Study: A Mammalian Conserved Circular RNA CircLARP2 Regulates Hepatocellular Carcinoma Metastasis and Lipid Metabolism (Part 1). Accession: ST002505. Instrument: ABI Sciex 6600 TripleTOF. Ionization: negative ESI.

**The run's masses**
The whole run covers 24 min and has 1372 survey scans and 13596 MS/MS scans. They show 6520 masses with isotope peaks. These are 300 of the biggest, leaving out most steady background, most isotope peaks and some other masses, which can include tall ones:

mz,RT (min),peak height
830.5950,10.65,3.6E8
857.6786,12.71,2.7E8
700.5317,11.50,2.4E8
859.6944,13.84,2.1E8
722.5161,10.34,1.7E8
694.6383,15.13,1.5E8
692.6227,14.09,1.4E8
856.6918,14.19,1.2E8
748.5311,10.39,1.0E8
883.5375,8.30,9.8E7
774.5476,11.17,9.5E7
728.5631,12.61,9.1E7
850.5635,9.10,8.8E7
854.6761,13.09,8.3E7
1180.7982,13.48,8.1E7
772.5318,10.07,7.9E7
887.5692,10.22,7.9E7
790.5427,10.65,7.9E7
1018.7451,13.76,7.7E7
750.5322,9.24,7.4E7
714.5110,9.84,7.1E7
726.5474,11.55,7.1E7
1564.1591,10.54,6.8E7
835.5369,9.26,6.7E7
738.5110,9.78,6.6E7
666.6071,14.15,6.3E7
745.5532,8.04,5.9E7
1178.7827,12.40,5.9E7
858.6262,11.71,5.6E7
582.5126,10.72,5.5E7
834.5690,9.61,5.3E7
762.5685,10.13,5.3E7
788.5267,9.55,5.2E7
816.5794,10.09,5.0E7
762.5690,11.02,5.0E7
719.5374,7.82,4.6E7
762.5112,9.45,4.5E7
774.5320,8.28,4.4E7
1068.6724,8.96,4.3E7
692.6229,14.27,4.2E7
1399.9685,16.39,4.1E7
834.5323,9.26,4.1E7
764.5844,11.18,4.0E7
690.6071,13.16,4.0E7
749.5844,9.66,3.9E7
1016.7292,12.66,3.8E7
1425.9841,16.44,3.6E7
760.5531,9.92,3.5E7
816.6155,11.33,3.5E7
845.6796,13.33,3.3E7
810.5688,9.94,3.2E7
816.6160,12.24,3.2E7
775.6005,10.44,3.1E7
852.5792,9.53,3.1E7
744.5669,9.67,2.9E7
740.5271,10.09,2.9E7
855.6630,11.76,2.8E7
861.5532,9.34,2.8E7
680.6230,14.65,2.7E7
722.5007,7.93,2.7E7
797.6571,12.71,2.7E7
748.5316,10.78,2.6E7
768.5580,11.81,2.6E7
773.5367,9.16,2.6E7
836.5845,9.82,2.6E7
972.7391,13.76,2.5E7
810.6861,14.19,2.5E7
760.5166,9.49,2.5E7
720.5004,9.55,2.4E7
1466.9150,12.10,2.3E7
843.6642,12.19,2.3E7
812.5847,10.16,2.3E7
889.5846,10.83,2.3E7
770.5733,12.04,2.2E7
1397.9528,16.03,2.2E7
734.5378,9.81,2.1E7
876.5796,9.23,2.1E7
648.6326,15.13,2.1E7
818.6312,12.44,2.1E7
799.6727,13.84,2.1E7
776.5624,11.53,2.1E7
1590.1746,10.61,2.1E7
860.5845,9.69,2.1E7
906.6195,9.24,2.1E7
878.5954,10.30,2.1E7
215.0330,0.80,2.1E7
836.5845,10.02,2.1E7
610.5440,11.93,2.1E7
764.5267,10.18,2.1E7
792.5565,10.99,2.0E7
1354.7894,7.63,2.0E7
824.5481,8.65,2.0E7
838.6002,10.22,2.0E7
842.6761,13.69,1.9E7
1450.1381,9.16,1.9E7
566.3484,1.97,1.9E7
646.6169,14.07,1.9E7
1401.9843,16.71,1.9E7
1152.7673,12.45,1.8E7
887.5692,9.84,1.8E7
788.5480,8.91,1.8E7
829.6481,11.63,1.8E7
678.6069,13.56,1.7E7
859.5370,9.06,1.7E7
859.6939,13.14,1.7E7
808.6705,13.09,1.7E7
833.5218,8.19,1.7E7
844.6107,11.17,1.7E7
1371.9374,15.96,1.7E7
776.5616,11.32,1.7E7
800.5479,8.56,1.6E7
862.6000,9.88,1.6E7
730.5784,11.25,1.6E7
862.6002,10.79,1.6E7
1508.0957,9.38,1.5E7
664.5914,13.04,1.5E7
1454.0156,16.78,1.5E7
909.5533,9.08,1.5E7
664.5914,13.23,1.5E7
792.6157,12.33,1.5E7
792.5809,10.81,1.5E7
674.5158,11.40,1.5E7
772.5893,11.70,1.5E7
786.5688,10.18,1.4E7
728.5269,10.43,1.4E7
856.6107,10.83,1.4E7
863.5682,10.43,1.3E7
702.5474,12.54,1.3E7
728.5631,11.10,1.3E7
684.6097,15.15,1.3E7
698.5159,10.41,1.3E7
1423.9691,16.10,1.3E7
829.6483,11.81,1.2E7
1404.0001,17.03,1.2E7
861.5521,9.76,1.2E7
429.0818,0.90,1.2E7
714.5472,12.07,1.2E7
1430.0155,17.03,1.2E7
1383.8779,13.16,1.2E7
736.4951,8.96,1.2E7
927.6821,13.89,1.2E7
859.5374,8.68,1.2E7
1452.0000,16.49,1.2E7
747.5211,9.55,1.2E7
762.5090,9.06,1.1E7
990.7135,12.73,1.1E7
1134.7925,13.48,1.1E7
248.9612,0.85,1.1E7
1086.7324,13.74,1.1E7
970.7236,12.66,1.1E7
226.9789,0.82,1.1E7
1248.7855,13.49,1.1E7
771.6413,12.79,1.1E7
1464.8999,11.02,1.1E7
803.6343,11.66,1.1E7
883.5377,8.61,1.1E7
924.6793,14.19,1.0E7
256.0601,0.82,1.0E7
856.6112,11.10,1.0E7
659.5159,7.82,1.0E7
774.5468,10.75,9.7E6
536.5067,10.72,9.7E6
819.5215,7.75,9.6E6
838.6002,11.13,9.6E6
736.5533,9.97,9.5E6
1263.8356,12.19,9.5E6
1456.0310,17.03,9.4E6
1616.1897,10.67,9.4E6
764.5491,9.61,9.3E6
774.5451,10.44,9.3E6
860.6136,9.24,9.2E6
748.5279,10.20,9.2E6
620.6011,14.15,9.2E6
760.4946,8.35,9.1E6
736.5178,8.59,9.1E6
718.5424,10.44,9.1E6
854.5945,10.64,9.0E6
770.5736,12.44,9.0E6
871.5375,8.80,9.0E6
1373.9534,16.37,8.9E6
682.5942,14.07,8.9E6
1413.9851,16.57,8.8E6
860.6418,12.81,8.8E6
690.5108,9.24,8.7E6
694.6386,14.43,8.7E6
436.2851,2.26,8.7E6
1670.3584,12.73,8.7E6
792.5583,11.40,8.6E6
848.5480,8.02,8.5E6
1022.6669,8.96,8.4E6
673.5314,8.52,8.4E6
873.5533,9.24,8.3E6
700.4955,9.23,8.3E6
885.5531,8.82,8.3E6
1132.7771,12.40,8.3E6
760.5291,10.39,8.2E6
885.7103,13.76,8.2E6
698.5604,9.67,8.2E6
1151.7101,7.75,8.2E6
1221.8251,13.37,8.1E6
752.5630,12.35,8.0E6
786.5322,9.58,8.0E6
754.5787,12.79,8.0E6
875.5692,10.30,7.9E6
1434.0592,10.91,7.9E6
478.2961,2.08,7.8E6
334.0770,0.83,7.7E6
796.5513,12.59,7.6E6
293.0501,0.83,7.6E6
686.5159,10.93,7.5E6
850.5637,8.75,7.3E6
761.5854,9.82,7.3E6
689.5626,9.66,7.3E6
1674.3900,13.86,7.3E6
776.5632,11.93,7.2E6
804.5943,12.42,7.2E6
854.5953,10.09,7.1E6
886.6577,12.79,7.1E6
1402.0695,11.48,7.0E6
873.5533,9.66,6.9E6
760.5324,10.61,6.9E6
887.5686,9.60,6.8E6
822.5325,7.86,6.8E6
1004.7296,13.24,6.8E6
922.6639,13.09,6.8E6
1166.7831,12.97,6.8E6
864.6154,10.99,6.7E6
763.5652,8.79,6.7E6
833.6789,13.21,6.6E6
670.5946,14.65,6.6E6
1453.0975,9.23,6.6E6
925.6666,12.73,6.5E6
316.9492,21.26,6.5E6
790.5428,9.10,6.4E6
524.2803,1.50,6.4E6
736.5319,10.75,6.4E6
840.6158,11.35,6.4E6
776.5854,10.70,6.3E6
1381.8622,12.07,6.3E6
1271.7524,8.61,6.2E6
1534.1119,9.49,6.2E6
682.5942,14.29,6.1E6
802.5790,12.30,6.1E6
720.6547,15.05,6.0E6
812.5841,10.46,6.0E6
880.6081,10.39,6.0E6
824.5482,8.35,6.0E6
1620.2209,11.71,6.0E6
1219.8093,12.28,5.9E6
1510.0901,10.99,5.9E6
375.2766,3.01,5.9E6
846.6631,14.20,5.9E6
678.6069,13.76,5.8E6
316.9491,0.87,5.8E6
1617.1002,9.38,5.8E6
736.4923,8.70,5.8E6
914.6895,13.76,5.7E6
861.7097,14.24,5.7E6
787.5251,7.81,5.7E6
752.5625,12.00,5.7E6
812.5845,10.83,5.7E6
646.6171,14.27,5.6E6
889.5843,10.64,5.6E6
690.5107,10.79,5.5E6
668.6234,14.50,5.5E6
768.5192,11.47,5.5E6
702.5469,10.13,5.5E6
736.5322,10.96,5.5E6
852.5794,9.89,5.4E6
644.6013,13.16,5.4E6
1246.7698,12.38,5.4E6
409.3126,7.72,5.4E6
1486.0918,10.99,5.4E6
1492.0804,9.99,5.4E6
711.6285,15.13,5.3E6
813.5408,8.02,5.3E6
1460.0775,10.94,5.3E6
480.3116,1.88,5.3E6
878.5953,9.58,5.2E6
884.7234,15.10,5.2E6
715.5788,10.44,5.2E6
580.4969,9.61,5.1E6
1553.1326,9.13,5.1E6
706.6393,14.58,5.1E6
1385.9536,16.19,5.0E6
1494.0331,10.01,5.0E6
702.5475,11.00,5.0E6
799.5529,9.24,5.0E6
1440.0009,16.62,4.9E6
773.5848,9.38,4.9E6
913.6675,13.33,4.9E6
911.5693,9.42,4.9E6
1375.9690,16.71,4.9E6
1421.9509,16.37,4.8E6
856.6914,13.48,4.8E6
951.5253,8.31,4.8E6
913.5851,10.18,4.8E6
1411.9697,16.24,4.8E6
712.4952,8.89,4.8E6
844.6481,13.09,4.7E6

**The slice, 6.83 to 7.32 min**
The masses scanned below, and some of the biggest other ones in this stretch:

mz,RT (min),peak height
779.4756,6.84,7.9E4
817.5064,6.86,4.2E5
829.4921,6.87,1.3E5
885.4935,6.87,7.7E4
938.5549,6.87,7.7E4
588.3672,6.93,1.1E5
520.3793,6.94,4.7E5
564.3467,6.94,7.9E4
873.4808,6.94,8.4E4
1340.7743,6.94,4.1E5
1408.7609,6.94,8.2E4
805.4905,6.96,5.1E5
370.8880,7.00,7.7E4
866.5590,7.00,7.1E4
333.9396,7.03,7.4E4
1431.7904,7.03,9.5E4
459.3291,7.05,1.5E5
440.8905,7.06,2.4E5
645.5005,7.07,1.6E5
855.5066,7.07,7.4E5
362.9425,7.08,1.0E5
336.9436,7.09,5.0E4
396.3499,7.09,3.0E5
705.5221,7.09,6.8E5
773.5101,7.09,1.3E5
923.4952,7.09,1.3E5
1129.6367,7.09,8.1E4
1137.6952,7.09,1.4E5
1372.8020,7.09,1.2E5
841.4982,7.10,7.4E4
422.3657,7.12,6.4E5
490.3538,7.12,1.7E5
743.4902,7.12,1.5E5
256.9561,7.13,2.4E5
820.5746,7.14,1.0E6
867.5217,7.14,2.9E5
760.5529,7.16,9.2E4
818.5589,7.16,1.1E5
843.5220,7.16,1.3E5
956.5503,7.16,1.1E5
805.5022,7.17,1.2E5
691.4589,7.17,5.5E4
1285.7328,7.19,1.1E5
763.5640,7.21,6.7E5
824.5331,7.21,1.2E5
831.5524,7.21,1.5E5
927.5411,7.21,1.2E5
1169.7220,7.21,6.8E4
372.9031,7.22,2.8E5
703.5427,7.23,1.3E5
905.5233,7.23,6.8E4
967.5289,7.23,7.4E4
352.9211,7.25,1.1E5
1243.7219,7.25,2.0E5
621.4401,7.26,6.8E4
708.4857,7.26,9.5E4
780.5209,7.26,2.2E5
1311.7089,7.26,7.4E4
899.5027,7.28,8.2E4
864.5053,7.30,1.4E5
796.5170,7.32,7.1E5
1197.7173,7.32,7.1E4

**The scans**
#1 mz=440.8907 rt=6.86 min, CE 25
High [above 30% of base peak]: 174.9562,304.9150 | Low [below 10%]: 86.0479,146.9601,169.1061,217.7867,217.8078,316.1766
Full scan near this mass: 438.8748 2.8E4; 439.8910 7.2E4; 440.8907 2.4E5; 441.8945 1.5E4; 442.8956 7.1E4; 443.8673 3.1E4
Likely inorganic or metal-containing ion. This scan alone may not settle the call.

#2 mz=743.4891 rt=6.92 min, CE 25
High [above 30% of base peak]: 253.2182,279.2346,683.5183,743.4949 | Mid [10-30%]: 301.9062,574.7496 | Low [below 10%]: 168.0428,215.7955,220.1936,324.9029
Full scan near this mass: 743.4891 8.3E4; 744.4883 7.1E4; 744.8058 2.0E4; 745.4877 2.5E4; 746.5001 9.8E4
Best ion formula, uncertain: C40H72O10P-.
Assigned peaks: 743.4949 = C40H72O10P- (precursor) | 279.2346 = C18H31O2- | 253.2182 = C16H29O2-

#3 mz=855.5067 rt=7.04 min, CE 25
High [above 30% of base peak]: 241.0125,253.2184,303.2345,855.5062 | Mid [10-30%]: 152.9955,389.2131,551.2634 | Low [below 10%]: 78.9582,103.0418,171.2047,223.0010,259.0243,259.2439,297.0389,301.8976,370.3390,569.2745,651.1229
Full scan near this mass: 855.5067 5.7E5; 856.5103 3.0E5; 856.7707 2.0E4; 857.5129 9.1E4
Lipid: PI 16:1_20:4 (C45H77O13P, [M-H]-).
Assigned peaks: 855.5062 = C45H76O13P- (precursor) | 569.2745 = C25H46O12P- | 551.2634 = C25H44O11P- | 389.2131 = C26H29O3- | 303.2345 = C20H31O2- | 297.0389 = C9H14O9P- | 259.2439 = C19H31- | 253.2184 = C16H29O2- | 241.0125 = C6H10O8P- | 152.9955 = C3H6O5P-

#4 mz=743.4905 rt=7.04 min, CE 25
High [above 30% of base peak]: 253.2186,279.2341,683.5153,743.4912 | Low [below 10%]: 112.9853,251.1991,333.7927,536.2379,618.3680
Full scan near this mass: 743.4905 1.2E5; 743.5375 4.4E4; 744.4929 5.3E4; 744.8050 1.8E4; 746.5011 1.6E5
Best ion formula, uncertain: C40H72O10P-.
Assigned peaks: 743.4912 = C40H72O10P- (precursor) | 279.2341 = C18H31O2- | 253.2186 = C16H29O2-

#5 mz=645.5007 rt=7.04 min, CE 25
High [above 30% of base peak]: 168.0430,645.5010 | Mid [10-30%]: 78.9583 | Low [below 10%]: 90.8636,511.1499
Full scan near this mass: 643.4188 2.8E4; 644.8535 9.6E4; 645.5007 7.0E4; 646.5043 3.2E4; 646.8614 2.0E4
Ion C35H70N2O6P-, likely [M-H]- of C35H71N2O6P; structure open.
Assigned peaks: 645.5010 = C35H70N2O6P- (precursor) | 168.0430 = C4H11NO4P-
Chance of each structure for C35H71N2O6P [M-H]-: 0.24 CCCC(C)(C)CC(C)(C)CCC=CC(O)C(COP(=O)(O)OCCN(C)C)NC(=O)CCCC(C)(C)CC(C)(C)CCC | 0.76 something else

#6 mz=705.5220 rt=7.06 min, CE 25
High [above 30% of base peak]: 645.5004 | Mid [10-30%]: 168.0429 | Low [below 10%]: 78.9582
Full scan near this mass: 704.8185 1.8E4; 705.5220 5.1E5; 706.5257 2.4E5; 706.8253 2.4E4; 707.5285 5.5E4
Fragments are those of a sphingomyelin. Mass fits SM 31:1;O2, C36H73N2O6P, as [M+HCOO]-.
Assigned peaks: 645.5004 = C35H70N2O6P- (C2H4O2 lost) | 168.0429 = C4H11NO4P-

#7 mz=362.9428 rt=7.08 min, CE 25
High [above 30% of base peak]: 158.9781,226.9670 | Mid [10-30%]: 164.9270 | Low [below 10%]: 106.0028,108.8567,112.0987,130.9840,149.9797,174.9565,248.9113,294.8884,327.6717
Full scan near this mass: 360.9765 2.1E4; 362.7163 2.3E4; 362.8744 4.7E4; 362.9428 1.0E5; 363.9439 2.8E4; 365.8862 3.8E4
Likely inorganic or metal-containing ion.

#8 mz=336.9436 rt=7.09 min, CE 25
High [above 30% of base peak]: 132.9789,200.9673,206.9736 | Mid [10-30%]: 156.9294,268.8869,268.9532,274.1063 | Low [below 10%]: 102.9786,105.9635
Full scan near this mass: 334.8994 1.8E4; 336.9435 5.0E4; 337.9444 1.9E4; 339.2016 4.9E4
Likely inorganic or metal-containing ion.

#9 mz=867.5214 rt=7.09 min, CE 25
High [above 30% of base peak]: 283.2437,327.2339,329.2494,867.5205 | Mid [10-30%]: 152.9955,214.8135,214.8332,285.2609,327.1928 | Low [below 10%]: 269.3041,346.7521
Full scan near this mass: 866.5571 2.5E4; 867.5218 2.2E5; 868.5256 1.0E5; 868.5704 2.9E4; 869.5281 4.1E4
Lipid: PG 22:5_22:6 (C50H77O10P, [M-H]-).
Assigned peaks: 867.5205 = C50H76O10P- (precursor) | 329.2494 = C22H33O2- | 327.2339 = C22H31O2- | 283.2437 = C21H31- | 152.9955 = C3H6O5P-

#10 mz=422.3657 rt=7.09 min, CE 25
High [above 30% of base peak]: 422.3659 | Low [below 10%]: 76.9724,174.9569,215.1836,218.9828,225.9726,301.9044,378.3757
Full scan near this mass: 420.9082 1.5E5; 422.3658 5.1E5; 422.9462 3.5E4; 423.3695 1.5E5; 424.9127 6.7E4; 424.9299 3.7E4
Ion formula C26H48NO3-; adduct and structure open.

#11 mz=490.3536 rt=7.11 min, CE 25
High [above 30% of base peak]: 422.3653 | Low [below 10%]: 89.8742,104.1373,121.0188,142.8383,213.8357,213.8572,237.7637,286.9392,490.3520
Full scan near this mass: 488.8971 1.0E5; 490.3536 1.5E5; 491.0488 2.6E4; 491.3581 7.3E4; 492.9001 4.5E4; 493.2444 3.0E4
Best ion formula, uncertain: C27H49NNaO5-. This ion alone may not settle the call.
Assigned peaks: 490.3520 = C27H49NNaO5- (precursor) | 422.3653 = C26H48NO3- (CHNaO2 lost)

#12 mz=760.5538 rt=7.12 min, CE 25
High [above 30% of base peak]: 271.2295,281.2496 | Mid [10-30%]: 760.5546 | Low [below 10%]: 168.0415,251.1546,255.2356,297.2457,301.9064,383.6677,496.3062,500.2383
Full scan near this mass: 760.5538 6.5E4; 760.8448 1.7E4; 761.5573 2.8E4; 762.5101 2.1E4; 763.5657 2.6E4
Tentatively the lipid PE 36:1;O (C41H80NO9P, [M-H]-).
Assigned peaks: 760.5546 = C41H79NO9P- (precursor) | 496.3062 = C23H47NO8P- | 281.2496 = C18H33O2- | 271.2295 = C16H31O3-

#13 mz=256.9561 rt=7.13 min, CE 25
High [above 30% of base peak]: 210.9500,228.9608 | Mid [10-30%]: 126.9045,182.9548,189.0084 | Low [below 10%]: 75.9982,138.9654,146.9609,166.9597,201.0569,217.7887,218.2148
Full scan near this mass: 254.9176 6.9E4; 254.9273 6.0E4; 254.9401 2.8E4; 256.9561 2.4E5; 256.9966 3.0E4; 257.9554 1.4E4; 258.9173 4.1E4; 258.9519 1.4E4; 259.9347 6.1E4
Likely inorganic or metal-containing ion.

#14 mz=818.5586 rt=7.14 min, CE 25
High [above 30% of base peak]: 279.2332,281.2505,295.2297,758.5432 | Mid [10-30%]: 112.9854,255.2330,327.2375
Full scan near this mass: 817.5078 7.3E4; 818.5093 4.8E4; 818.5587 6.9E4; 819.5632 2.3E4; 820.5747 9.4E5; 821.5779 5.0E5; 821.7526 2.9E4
[M+HCOO]- of PC 34:2;O, C42H80NO9P.
Assigned peaks: 295.2297 = C18H31O3- | 281.2505 = C18H33O2- | 279.2332 = C18H31O2- | 255.2330 = C16H31O2-

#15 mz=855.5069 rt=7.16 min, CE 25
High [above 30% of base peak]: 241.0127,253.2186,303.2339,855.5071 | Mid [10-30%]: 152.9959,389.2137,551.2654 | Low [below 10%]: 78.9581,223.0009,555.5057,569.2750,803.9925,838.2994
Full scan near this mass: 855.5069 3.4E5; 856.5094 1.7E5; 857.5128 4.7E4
PI 16:1_20:4, C45H77O13P, [M-H]-; phosphatidylinositol by its class-specific fragments.
Assigned peaks: 855.5071 = C45H76O13P- (precursor) | 569.2750 = C25H46O12P- | 551.2654 = C25H44O11P- | 389.2137 = C26H29O3- | 303.2339 = C20H31O2- | 253.2186 = C16H29O2- | 241.0127 = C6H10O8P- | 152.9959 = C3H6O5P-

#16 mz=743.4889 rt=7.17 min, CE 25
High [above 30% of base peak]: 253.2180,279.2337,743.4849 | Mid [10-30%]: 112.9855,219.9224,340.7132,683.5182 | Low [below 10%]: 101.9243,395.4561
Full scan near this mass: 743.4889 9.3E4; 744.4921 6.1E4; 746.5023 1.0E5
Best ion formula, uncertain: C40H72O10P-.
Assigned peaks: 743.4849 = C40H72O10P- (precursor) | 279.2337 = C18H31O2- | 253.2180 = C16H29O2-

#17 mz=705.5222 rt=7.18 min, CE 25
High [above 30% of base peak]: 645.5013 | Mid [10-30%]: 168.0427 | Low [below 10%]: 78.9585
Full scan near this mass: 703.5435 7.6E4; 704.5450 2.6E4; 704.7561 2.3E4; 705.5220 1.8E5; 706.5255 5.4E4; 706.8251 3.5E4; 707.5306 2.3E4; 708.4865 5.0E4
[M+HCOO]- of SM 31:1;O2, C36H73N2O6P.
Assigned peaks: 645.5013 = C35H70N2O6P- (C2H4O2 lost) | 168.0427 = C4H11NO4P- | 78.9585 = O3P-

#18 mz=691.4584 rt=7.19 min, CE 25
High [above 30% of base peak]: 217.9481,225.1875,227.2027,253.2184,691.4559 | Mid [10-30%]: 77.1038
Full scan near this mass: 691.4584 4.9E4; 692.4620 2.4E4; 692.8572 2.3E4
Ion C36H68O10P-, likely [M-H]- of C36H69O10P; structure open. Class: Glycerophospholipids.
Assigned peaks: 691.4559 = C36H68O10P- (precursor) | 253.2184 = C16H29O2- | 227.2027 = C14H27O2- | 225.1875 = C14H25O2-

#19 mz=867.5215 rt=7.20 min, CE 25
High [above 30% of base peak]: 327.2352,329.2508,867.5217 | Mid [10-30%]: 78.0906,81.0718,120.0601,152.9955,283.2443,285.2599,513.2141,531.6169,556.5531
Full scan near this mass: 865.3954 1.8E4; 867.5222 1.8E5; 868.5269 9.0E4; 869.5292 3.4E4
Fragments are those of a phosphatidylglycerol (or its isomer BMP). Mass fits PG 22:5_22:6, C50H77O10P, as [M-H]-. Double-bond positions are not determined.
Assigned peaks: 867.5217 = C50H76O10P- (precursor) | 285.2599 = C21H33- | 283.2443 = C21H31- | 152.9955 = C3H6O5P- | 81.0718 = C6H9-

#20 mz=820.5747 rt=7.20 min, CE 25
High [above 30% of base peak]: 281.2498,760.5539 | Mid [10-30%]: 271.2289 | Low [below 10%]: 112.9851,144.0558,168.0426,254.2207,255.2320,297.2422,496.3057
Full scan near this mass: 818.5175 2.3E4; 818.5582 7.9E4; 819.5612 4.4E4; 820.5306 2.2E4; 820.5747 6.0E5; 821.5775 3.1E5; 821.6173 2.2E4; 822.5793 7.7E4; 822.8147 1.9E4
Tentatively the lipid PC 34:1;O (C42H82NO9P, [M+HCOO]-).
Assigned peaks: 760.5539 = C41H79NO9P- (C2H4O2 lost) | 496.3057 = C23H47NO8P- | 281.2498 = C18H33O2- | 271.2289 = C16H31O3-

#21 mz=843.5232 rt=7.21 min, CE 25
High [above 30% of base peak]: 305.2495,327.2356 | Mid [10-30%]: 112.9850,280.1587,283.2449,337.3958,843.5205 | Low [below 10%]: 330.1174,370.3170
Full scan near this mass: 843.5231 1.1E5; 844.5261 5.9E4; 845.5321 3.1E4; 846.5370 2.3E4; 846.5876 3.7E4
Ion formula C48H76O10P-; adduct and structure open.
Assigned peaks: 843.5205 = C48H76O10P- (precursor) | 305.2495 = C20H33O2- | 283.2449 = C21H31-

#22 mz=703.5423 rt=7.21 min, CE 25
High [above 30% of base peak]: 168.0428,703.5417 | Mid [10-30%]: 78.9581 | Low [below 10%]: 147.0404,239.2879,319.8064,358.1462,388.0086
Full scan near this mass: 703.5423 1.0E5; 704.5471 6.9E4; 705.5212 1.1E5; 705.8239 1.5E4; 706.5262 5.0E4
Tentatively the lipid SM 33:1;O3 (C38H77N2O7P, [M-H]-).
Assigned peaks: 703.5417 = C38H76N2O7P- (precursor) | 168.0428 = C4H11NO4P-

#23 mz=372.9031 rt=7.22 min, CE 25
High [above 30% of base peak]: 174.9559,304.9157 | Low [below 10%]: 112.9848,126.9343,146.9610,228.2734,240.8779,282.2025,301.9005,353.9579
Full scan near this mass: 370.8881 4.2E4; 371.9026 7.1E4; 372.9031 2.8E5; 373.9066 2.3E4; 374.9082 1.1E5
Likely inorganic or metal-containing ion.

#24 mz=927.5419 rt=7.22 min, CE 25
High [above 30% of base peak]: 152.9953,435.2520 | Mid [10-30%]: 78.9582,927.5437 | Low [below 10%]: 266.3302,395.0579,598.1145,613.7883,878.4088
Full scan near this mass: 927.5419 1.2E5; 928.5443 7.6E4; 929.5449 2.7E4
Best ion formula, uncertain: C45H85O15P2-.

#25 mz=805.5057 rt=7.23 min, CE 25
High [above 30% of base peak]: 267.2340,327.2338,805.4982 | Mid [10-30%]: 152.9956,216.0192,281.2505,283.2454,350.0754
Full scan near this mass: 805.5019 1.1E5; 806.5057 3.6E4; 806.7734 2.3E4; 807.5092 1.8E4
PG 17:1_22:6, C45H75O10P, [M-H]-; phosphatidylglycerol (or its isomer BMP) by its class-specific fragments.
Assigned peaks: 805.4982 = C45H74O10P- (precursor) | 327.2338 = C22H31O2- | 267.2340 = C17H31O2- | 216.0192 = C8H9O5P-• | 152.9956 = C3H6O5P-

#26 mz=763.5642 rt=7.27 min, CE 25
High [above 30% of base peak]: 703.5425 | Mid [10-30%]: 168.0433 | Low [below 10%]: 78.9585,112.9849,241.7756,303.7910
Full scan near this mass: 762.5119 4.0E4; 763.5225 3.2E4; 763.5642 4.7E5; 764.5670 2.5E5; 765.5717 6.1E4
Ion C40H80N2O9P-, likely [M+HCOO]- of C39H79N2O7P; structure open.
Assigned peaks: 703.5425 = C38H76N2O7P- (C2H4O2 lost) | 168.0433 = C4H11NO4P- | 78.9585 = O3P-

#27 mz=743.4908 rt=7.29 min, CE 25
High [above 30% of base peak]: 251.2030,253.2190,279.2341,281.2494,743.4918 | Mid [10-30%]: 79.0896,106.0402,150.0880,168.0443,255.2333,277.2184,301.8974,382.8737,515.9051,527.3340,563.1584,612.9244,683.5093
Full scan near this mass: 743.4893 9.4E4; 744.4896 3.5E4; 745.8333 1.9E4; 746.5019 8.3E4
Ion C40H72O10P-, likely [M-H]- of C40H73O10P; structure open. Class: Glycerophospholipids.
Assigned peaks: 743.4918 = C40H72O10P- (precursor) | 281.2494 = C18H33O2- | 279.2341 = C18H31O2- | 277.2184 = C18H29O2- | 255.2333 = C16H31O2- | 253.2190 = C16H29O2- | 251.2030 = C16H27O2- | 168.0443 = C8H8O4-•

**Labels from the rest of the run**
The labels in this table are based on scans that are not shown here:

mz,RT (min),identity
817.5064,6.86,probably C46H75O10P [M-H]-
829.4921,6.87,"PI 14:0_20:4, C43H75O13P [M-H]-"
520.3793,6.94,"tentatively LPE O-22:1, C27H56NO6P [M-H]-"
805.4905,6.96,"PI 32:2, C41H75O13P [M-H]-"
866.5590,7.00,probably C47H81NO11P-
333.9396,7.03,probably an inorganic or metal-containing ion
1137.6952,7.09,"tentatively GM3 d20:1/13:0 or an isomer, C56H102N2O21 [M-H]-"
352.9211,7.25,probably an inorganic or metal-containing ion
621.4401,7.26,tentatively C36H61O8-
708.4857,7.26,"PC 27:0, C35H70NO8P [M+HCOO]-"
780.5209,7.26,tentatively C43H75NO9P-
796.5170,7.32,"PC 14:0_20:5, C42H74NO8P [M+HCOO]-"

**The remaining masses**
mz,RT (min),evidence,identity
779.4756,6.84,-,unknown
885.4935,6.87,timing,probably [M-H+HCOONa]- of the molecule that gives 817.5064 (C46H75O10P)
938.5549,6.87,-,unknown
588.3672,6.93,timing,probably [M-H+HCOONa]- of the molecule that gives 520.3793 (tentatively LPE O-22:1)
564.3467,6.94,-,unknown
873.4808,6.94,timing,probably [M-H+HCOONa]- of the molecule that gives 805.4905 (PI 32:2)
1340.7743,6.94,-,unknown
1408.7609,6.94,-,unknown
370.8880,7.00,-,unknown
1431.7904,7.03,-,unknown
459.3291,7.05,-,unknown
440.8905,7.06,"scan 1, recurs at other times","probably an inorganic or metal-containing ion (perhaps background, or a peak's tail)"
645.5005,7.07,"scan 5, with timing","C35H70N2O6P-, probably an in-source fragment of the molecule that gives 705.5221 (SM 31:1;O2)"
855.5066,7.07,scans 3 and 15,"PI 16:1_20:4, C45H77O13P [M-H]-"
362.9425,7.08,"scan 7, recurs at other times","probably an inorganic or metal-containing ion (perhaps background, or a peak's tail)"
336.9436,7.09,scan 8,probably an inorganic or metal-containing ion
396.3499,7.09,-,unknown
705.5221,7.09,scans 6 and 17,"SM 31:1;O2, C36H73N2O6P [M+HCOO]-"
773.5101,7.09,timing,probably [M+HCOO+HCOONa]- of the molecule that gives 705.5221 (SM 31:1;O2)
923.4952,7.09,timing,probably [M-H+HCOONa]- of the molecule that gives 855.5066 (PI 16:1_20:4)
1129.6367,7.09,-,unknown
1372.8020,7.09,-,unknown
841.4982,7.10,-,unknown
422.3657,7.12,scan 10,probably C26H48NO3-
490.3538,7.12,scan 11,tentatively C27H49NNaO5-
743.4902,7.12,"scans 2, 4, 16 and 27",probably C40H73O10P [M-H]-
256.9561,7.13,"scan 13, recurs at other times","probably an inorganic or metal-containing ion (perhaps background, or a peak's tail)"
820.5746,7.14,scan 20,"tentatively PC 34:1;O, C42H82NO9P [M+HCOO]-"
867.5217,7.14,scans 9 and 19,"PG 22:5_22:6 or its isomer BMP, C50H77O10P [M-H]-"
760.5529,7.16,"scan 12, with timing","tentatively PE 36:1;O, C41H80NO9P [M-H]-, though it may just be an in-source fragment of the molecule that gives 820.5746 (tentatively PC 34:1;O)"
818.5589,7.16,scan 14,"PC 34:2;O, C42H80NO9P [M+HCOO]-"
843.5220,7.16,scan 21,C48H76O10P-
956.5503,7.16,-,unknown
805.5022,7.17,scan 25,"PG 17:1_22:6 or its isomer BMP, C45H75O10P [M-H]-"
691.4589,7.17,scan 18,probably C36H69O10P [M-H]-
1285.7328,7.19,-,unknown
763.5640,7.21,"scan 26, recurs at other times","probably C39H79N2O7P [M+HCOO]- (perhaps background, or a peak's tail)"
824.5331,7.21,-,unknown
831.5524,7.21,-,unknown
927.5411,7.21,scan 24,tentatively C45H85O15P2-
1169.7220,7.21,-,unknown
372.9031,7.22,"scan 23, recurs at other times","probably an inorganic or metal-containing ion (perhaps background, or a peak's tail)"
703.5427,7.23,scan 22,"tentatively SM 33:1;O3, C38H77N2O7P [M-H]-"
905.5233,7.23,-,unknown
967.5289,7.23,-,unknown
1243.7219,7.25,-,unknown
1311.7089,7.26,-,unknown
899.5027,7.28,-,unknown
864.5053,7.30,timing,probably [M+HCOO+HCOONa]- of the molecule that gives 796.5170 (PC 14:0_20:5)
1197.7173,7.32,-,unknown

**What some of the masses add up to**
- At 6.86 min, 2 masses probably come from one molecule, C46H75O10P: 817.5064 [M-H]- and 885.4935 [M-H+HCOONa]-.
- At 6.94 min, 2 masses probably come from one molecule, tentatively LPE O-22:1 (C27H56NO6P): 520.3793 [M-H]- and 588.3672 [M-H+HCOONa]-.
- At 6.96 min, 2 masses probably come from one molecule, PI 32:2 (C41H75O13P): 805.4905 [M-H]- and 873.4808 [M-H+HCOONa]-.
- At 7.07 min, 2 masses probably come from one molecule, PI 16:1_20:4 (C45H77O13P): 855.5066 [M-H]- and 923.4952 [M-H+HCOONa]-.
- At 7.09 min, 3 masses probably come from one molecule, SM 31:1;O2 (C36H73N2O6P): 705.5221 [M+HCOO]-, 773.5101 [M+HCOO+HCOONa]- and 645.5005 fragment.
- At 7.32 min, 2 masses probably come from one molecule, PC 14:0_20:5 (C42H74NO8P): 796.5170 [M+HCOO]- and 864.5053 [M+HCOO+HCOONa]-.